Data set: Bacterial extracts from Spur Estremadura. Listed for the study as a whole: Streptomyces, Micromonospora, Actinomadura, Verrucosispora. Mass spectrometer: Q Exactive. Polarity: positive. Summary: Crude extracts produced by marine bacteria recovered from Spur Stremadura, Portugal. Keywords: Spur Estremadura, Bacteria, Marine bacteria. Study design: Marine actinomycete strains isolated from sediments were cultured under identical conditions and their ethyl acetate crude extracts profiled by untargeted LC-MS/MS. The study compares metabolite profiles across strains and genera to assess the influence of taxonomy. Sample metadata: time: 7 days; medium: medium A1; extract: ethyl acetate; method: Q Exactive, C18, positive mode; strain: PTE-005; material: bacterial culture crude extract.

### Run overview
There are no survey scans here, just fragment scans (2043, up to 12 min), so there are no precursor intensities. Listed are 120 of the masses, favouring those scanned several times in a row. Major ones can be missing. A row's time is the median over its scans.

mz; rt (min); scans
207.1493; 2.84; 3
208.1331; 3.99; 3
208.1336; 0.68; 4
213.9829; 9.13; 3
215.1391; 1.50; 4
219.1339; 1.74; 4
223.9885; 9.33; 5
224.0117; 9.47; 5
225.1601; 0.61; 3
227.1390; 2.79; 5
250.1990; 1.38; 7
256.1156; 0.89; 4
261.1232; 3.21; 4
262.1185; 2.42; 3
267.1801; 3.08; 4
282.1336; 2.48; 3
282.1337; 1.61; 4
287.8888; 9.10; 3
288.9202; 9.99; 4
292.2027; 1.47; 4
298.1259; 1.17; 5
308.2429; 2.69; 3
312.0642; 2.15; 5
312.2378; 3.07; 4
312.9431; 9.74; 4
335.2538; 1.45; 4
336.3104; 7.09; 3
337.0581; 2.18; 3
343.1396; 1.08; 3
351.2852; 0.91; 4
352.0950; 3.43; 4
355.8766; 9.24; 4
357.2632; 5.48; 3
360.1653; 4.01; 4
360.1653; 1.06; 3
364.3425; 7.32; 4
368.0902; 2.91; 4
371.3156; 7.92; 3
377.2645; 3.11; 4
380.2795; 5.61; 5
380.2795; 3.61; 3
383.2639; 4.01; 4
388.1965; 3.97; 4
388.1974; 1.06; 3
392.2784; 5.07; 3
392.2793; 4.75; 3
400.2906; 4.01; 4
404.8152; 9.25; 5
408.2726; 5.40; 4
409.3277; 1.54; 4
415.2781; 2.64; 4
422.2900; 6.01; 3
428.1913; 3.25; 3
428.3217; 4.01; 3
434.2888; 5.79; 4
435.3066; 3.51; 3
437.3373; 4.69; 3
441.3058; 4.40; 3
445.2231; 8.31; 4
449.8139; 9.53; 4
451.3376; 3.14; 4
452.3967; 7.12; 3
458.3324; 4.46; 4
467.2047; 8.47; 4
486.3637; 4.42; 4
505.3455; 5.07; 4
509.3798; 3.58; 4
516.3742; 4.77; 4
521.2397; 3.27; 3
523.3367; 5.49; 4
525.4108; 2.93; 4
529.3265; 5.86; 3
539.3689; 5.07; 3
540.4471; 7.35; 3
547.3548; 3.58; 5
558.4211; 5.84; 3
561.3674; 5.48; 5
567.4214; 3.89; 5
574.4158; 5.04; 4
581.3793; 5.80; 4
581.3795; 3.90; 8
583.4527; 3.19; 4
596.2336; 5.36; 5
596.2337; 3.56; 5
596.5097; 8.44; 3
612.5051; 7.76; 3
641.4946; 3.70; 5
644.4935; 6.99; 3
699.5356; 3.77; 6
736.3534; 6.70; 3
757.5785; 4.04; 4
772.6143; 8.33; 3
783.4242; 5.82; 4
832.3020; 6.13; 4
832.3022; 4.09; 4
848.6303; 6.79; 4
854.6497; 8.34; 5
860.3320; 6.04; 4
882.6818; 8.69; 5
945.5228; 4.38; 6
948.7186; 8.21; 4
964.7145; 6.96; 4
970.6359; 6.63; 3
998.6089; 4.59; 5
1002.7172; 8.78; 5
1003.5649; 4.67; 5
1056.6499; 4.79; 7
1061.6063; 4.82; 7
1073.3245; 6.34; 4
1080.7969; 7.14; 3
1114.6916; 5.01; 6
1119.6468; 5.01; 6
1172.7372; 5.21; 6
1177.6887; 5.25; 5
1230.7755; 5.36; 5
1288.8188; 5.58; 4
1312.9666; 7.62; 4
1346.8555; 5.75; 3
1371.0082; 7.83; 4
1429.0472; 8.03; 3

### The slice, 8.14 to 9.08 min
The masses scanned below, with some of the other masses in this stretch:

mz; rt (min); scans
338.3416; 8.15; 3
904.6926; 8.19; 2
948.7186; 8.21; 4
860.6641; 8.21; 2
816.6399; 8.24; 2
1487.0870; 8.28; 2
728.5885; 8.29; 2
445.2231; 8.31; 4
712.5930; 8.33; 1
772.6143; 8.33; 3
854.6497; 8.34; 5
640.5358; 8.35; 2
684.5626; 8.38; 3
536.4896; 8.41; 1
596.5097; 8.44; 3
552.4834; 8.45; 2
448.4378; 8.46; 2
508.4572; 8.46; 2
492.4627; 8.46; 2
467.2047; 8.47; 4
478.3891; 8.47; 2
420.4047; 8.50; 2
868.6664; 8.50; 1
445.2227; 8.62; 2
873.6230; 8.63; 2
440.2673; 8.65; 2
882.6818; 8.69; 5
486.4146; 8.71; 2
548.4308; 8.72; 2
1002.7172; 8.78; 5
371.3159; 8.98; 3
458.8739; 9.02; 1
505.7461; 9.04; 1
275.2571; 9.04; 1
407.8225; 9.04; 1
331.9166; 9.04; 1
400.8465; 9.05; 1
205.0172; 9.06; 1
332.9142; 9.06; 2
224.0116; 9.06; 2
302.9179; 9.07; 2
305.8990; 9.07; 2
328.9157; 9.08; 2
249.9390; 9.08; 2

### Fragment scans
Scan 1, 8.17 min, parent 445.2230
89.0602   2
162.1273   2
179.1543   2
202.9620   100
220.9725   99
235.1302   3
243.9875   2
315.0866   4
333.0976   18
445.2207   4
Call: [M+Na]+ of C20H38O7S, probably Docusate, CCCCC(CC)COC(=O)CC(C(=O)OCC(CC)CCCC)S(=O)(=O)O. Likely class: Fatty Acyls.
Peak assignments: 445.2207 precursor; 333.0976 C12H22NaO7S+; 315.0866 C12H20NaO6S+; 220.9725 C4H6NaO7S+; 202.9620 C4H4NaO6S+
Structure candidates for C20H38O7S [M+Na]+, most likely first: Docusate, CCCCC(CC)COC(=O)CC(C(=O)OCC(CC)CCCC)S(=O)(=O)O 0.89; something else 0.11

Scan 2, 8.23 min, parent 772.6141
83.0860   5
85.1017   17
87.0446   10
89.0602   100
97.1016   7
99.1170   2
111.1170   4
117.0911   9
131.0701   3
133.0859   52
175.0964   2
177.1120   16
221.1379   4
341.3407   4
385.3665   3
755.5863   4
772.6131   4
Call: Likely CCCCCCCCCCCCCCCCCCOCCOCCOCCOCCOCCOCCOCCOCCOCCOCCOCCO or a close isomer (C40H82O12, [M+NH4]+). Likely class: Organooxygen compounds.
Peak assignments: 772.6131 precursor; 755.5863 C40H83O12+ (loss of NH3); 341.3407 C22H45O2+; 177.1120 C8H17O4+; 133.0859 C6H13O3+; 117.0911 C6H13O2+; 111.1170 C8H15+; 97.1016 C7H13+; 89.0602 C4H9O2+; 87.0446 C4H7O2+; 85.1017 C6H13+; 83.0860 C6H11+

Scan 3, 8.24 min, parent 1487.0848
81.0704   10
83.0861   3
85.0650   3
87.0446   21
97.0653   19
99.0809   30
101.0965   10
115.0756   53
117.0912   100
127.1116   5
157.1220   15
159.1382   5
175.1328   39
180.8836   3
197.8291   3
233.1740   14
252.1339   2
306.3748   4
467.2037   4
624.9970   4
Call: C75H156NO26+; most likely C75H152O26 as [M+NH4]+. No structure assigned.
Peak assignments: 175.1328 C9H19O3+; 159.1382 C9H19O2+; 157.1220 C9H17O2+; 127.1116 C8H15O+; 117.0912 C6H13O2+; 115.0756 C6H11O2+; 101.0965 C6H13O+; 99.0809 C6H11O+; 97.0653 C6H9O+; 87.0446 C4H7O2+; 81.0704 C6H9+
Structure candidates for C75H152O26 [M+NH4]+, most likely first: CC(O)COC(C)COC(C)COC(C)COC(C)COC(C)COC(C)COC(C)COC(C)COC(C)COC(C)COC(C)COC(C)COC(C)COC(C)COC(C)COC(C)COC(C)COC(C)COC(C)COC(C)COC(C)COC(C)COC(C)COC(C)CO 0.49; something else 0.51

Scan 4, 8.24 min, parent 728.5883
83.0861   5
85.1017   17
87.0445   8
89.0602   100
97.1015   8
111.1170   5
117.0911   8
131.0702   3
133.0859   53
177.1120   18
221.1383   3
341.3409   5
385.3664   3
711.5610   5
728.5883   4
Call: [M+NH4]+ of C38H78O11; a weak lead is CCCCCCCCCCCCCCCCCCOCCOCCOCCOCCOCCOCCOCCOCCOCCOCCO or something close to it. Likely class: Organooxygen compounds.
Peak assignments: 728.5883 precursor; 711.5610 C38H79O11+ (loss of NH3); 341.3409 C22H45O2+; 117.0911 C6H13O2+; 111.1170 C8H15+; 97.1015 C7H13+; 87.0445 C4H7O2+; 85.1017 C6H13+; 83.0861 C6H11+

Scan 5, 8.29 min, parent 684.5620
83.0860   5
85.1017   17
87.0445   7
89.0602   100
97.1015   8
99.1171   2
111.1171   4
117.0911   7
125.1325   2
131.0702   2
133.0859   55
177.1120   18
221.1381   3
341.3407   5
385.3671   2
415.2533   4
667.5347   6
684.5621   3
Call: [M+NH4]+ of C36H74O10; a weak lead is CCCCCCCCCCCCCCCCCCOCCOCCOCCOCCOCCOCCOCCOCCOCCO or something close to it. Likely class: Organooxygen compounds.
Peak assignments: 684.5621 precursor; 667.5347 C36H75O10+ (loss of NH3); 341.3407 C22H45O2+; 117.0911 C6H13O2+; 111.1171 C8H15+; 97.1015 C7H13+; 87.0445 C4H7O2+; 85.1017 C6H13+; 83.0860 C6H11+

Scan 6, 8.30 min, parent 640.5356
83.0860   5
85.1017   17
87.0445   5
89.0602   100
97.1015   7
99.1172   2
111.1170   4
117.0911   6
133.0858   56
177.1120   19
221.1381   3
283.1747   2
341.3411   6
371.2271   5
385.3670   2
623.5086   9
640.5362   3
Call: [M+NH4]+ of C34H70O9; a weak lead is CCCCCCCCCCCCCCCCCCOCCOCCOCCOCCOCCOCCOCCOCCO or something close to it. Likely class: Organooxygen compounds.
Peak assignments: 640.5362 precursor; 623.5086 C34H71O9+ (loss of NH3); 371.2271 C16H35O9+; 341.3411 C22H45O2+; 117.0911 C6H13O2+; 111.1170 C8H15+; 97.1015 C7H13+; 87.0445 C4H7O2+; 85.1017 C6H13+; 83.0860 C6H11+

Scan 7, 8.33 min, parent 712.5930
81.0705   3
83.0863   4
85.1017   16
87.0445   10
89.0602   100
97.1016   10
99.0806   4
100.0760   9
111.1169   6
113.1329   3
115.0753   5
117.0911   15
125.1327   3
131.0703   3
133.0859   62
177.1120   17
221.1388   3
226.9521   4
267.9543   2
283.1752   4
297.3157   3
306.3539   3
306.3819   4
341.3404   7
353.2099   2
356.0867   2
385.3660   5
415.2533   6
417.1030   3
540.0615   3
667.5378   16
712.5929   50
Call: Best ion formula, uncertain: C38H82NO10+.
Peak assignments: 712.5929 precursor; 667.5378 C36H75O10+ (loss of C2H7N); 415.2533 C18H39O10+; 283.1752 C12H27O7+; 117.0911 C6H13O2+; 115.0753 C6H11O2+; 111.1169 C8H15+; 97.1016 C7H13+; 87.0445 C4H7O2+; 85.1017 C6H13+
Structure candidates for C38H78O10 [M+NH4]+, most likely first: CCCCCCCCCCOCCOCCOCCOCCOCCOCCOCCOCCOCCOCCCCCCCCCC 0.20; CCCCCCCCCCCCCCCCCCCCOCCOCCOCCOCCOCCOCCOCCOCCOCCO (in silico) 0.06; something else 0.74

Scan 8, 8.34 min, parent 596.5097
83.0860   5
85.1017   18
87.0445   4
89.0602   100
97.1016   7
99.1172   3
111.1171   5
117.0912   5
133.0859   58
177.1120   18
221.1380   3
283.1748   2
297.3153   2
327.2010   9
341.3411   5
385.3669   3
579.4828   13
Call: [M+NH4]+ of C32H66O8; a weak lead is CCCCCCCCCCCCCCCCCCOCCOCCOCCOCCOCCOCCOCCO or something close to it.
Peak assignments: 579.4828 C32H67O8+ (loss of NH3); 327.2010 C14H31O8+; 117.0912 C6H13O2+; 111.1171 C8H15+; 97.1016 C7H13+; 85.1017 C6H13+; 83.0860 C6H11+

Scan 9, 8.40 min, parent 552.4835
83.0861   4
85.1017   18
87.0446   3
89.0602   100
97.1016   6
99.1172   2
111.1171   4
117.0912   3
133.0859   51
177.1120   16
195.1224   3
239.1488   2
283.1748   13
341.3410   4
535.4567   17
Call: Likely CCCCCCCCCCCCCCCCCCOCCOCCOCCOCCOCCOCCO or a close isomer (C30H62O7, [M+NH4]+). Likely class: Organooxygen compounds.
Peak assignments: 535.4567 C30H63O7+ (loss of NH3); 283.1748 C12H27O7+; 97.1016 C7H13+; 85.1017 C6H13+; 83.0861 C6H11+

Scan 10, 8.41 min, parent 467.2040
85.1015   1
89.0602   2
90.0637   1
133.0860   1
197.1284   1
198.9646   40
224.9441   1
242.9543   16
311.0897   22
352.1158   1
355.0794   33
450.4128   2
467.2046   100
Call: Candidate ion formulas, none certain: C20H36O10P+ 0.59; C22H36KO8+ 0.15. If right, neutral C20H35O10P, [M+H]+. Assuming C20H36O10P+: peaks explained: 355.0794 C12H20O10P+, 311.0897 C11H20O8P+, 242.9543 C4H4O10P+, 198.9646 C3H4O8P+, 89.0602 C4H9O2+.

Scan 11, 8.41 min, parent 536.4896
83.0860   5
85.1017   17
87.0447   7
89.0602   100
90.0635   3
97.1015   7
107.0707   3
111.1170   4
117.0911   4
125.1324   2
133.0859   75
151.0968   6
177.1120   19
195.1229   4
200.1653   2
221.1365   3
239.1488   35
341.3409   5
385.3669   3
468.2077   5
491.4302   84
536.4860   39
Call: C30H66NO6+; most likely C30H62O6 as [M+NH4]+. No structure assigned.
Peak assignments: 536.4860 precursor; 491.4302 C28H59O6+ (loss of C2H7N); 239.1488 C10H23O6+; 151.0968 C6H15O4+; 97.1015 C7H13+; 87.0447 C4H7O2+; 85.1017 C6H13+; 83.0860 C6H11+
Structure candidates for C30H62O6 [M+NH4]+, most likely first: CCCCCCCCCCCCCCCCCCCCOCCOCCOCCOCCOCCO (in silico) 0.15; something else 0.85

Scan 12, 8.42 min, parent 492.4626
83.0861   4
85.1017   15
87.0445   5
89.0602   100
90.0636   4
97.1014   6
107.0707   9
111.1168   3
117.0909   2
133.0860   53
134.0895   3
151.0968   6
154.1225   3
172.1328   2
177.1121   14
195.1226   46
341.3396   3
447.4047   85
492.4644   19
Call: [M+NH4]+ of C28H58O5; a weak lead is 2-[2-[2-(2-icosoxyethoxy)ethoxy]ethoxy]ethanol, CCCCCCCCCCCCCCCCCCCCOCCOCCOCCOCCO or something close to it.
Peak assignments: 492.4644 precursor; 447.4047 C26H55O5+ (loss of C2H7N); 195.1226 C8H19O5+; 151.0968 C6H15O4+; 107.0707 C4H11O3+; 97.1014 C7H13+; 87.0445 C4H7O2+; 85.1017 C6H13+

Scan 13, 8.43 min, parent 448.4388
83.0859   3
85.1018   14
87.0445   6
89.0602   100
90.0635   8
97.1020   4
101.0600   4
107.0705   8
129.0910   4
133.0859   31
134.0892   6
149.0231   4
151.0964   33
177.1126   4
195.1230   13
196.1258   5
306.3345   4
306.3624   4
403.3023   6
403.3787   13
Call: Fragments with one fitting formula: 133.0859 C6H13O3+, 107.0705 C4H11O3+, 89.0602 C4H9O2+, 87.0445 C4H7O2+, 85.1018 C6H13+. Possible markers: 133.0859 (polyethylene glycol unit), 89.0602 (polyethylene glycol unit).

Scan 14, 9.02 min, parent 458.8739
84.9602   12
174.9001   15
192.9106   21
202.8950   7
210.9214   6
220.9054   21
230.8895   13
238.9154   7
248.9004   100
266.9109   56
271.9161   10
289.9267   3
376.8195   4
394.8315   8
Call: Likely inorganic or metal-containing ion.

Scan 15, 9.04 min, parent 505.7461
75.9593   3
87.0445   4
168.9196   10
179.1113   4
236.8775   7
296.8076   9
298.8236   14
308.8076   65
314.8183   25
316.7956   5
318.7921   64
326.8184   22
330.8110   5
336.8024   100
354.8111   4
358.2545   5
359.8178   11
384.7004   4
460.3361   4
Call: Likely inorganic or metal-containing ion.

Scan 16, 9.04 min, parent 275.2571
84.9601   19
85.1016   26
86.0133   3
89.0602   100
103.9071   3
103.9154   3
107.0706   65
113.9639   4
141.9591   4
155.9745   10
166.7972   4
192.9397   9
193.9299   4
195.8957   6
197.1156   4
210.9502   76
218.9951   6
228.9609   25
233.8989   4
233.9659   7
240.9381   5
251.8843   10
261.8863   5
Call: Best ion formula, uncertain: C16H35O3+.
Peak assignments: 107.0706 C4H11O3+; 85.1016 C6H13+
Structure candidates for C16H34O3 [M+H]+, most likely first: 2-(2-dodecoxyethoxy)ethanol, CCCCCCCCCCCCOCCOCCO 0.36; something else 0.64

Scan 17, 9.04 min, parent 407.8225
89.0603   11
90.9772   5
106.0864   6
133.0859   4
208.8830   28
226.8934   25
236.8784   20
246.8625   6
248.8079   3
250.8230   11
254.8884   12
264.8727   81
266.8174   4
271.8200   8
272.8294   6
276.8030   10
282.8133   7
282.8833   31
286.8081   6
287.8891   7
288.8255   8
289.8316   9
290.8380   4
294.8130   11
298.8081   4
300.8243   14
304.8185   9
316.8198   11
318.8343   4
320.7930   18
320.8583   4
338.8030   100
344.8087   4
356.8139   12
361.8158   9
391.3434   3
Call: Likely inorganic or metal-containing ion.

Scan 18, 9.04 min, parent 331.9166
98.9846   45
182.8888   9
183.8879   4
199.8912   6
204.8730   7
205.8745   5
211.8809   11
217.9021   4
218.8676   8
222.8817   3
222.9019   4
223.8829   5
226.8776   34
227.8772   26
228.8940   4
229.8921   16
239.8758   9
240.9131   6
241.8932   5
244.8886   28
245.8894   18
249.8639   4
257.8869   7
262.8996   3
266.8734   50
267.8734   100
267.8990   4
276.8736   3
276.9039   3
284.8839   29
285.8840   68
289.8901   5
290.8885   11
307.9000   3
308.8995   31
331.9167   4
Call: Likely inorganic or metal-containing ion.

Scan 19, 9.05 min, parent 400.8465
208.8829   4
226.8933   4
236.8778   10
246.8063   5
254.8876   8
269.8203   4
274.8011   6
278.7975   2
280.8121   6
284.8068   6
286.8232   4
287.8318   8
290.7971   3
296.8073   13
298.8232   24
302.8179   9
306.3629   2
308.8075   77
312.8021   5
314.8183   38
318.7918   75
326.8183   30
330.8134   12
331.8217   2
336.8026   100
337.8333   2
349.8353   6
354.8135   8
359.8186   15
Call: Likely inorganic or metal-containing ion.

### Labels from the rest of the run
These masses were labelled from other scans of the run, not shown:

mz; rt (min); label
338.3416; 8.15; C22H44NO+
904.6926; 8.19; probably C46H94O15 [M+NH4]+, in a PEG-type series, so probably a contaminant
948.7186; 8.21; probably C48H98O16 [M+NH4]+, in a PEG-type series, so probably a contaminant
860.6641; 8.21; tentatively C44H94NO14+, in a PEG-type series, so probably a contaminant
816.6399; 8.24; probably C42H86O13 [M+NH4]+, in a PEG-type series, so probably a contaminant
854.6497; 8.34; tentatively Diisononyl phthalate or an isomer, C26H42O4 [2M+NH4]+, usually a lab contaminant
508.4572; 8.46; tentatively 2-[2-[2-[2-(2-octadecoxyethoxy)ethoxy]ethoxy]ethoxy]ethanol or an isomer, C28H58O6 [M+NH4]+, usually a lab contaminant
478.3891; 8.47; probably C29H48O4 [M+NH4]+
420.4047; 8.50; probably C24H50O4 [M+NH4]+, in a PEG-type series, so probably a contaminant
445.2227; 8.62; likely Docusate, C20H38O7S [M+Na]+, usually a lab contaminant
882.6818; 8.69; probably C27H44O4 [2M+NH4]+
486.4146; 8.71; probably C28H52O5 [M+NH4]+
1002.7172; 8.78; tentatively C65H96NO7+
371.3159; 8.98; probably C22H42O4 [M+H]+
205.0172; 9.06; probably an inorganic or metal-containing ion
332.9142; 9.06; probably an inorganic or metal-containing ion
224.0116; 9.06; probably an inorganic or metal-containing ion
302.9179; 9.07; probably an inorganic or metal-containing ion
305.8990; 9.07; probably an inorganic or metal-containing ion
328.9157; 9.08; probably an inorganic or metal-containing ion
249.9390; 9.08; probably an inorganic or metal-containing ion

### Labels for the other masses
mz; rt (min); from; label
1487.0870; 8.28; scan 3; probably C75H152O26 [M+NH4]+
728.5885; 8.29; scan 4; tentatively CCCCCCCCCCCCCCCCCCOCCOCCOCCOCCOCCOCCOCCOCCOCCOCCO or an isomer, C38H78O11 [M+NH4]+, usually a lab contaminant
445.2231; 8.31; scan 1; likely Docusate, C20H38O7S [M+Na]+, usually a lab contaminant
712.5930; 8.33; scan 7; tentatively C38H82NO10+
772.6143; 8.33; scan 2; likely CCCCCCCCCCCCCCCCCCOCCOCCOCCOCCOCCOCCOCCOCCOCCOCCOCCO or an isomer, C40H82O12 [M+NH4]+, usually a lab contaminant
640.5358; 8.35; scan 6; tentatively CCCCCCCCCCCCCCCCCCOCCOCCOCCOCCOCCOCCOCCOCCO or an isomer, C34H70O9 [M+NH4]+, usually a lab contaminant
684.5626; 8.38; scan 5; tentatively CCCCCCCCCCCCCCCCCCOCCOCCOCCOCCOCCOCCOCCOCCOCCO or an isomer, C36H74O10 [M+NH4]+, usually a lab contaminant
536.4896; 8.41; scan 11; probably C30H62O6 [M+NH4]+
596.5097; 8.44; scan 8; tentatively CCCCCCCCCCCCCCCCCCOCCOCCOCCOCCOCCOCCOCCO or an isomer, C32H66O8 [M+NH4]+, usually a lab contaminant
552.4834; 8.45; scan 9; likely CCCCCCCCCCCCCCCCCCOCCOCCOCCOCCOCCOCCO or an isomer, C30H62O7 [M+NH4]+, usually a lab contaminant
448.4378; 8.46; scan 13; unknown
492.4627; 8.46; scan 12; tentatively 2-[2-[2-(2-icosoxyethoxy)ethoxy]ethoxy]ethanol or an isomer, C28H58O5 [M+NH4]+, usually a lab contaminant
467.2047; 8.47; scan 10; unknown
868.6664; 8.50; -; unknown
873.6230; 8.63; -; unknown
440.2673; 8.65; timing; probably [M+NH4]+ of the molecule that gives 445.2227 (likely Docusate), usually a lab contaminant
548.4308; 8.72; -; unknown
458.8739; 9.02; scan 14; probably an inorganic or metal-containing ion
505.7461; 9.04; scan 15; probably an inorganic or metal-containing ion
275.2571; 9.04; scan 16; tentatively C16H35O3+
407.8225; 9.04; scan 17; probably an inorganic or metal-containing ion
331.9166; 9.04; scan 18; probably an inorganic or metal-containing ion
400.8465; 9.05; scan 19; probably an inorganic or metal-containing ion

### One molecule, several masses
- At 8.62 min, 2 masses probably come from one molecule, likely Docusate (C20H38O7S), usually a lab contaminant: 445.2227 [M+Na]+ and 440.2673 [M+NH4]+.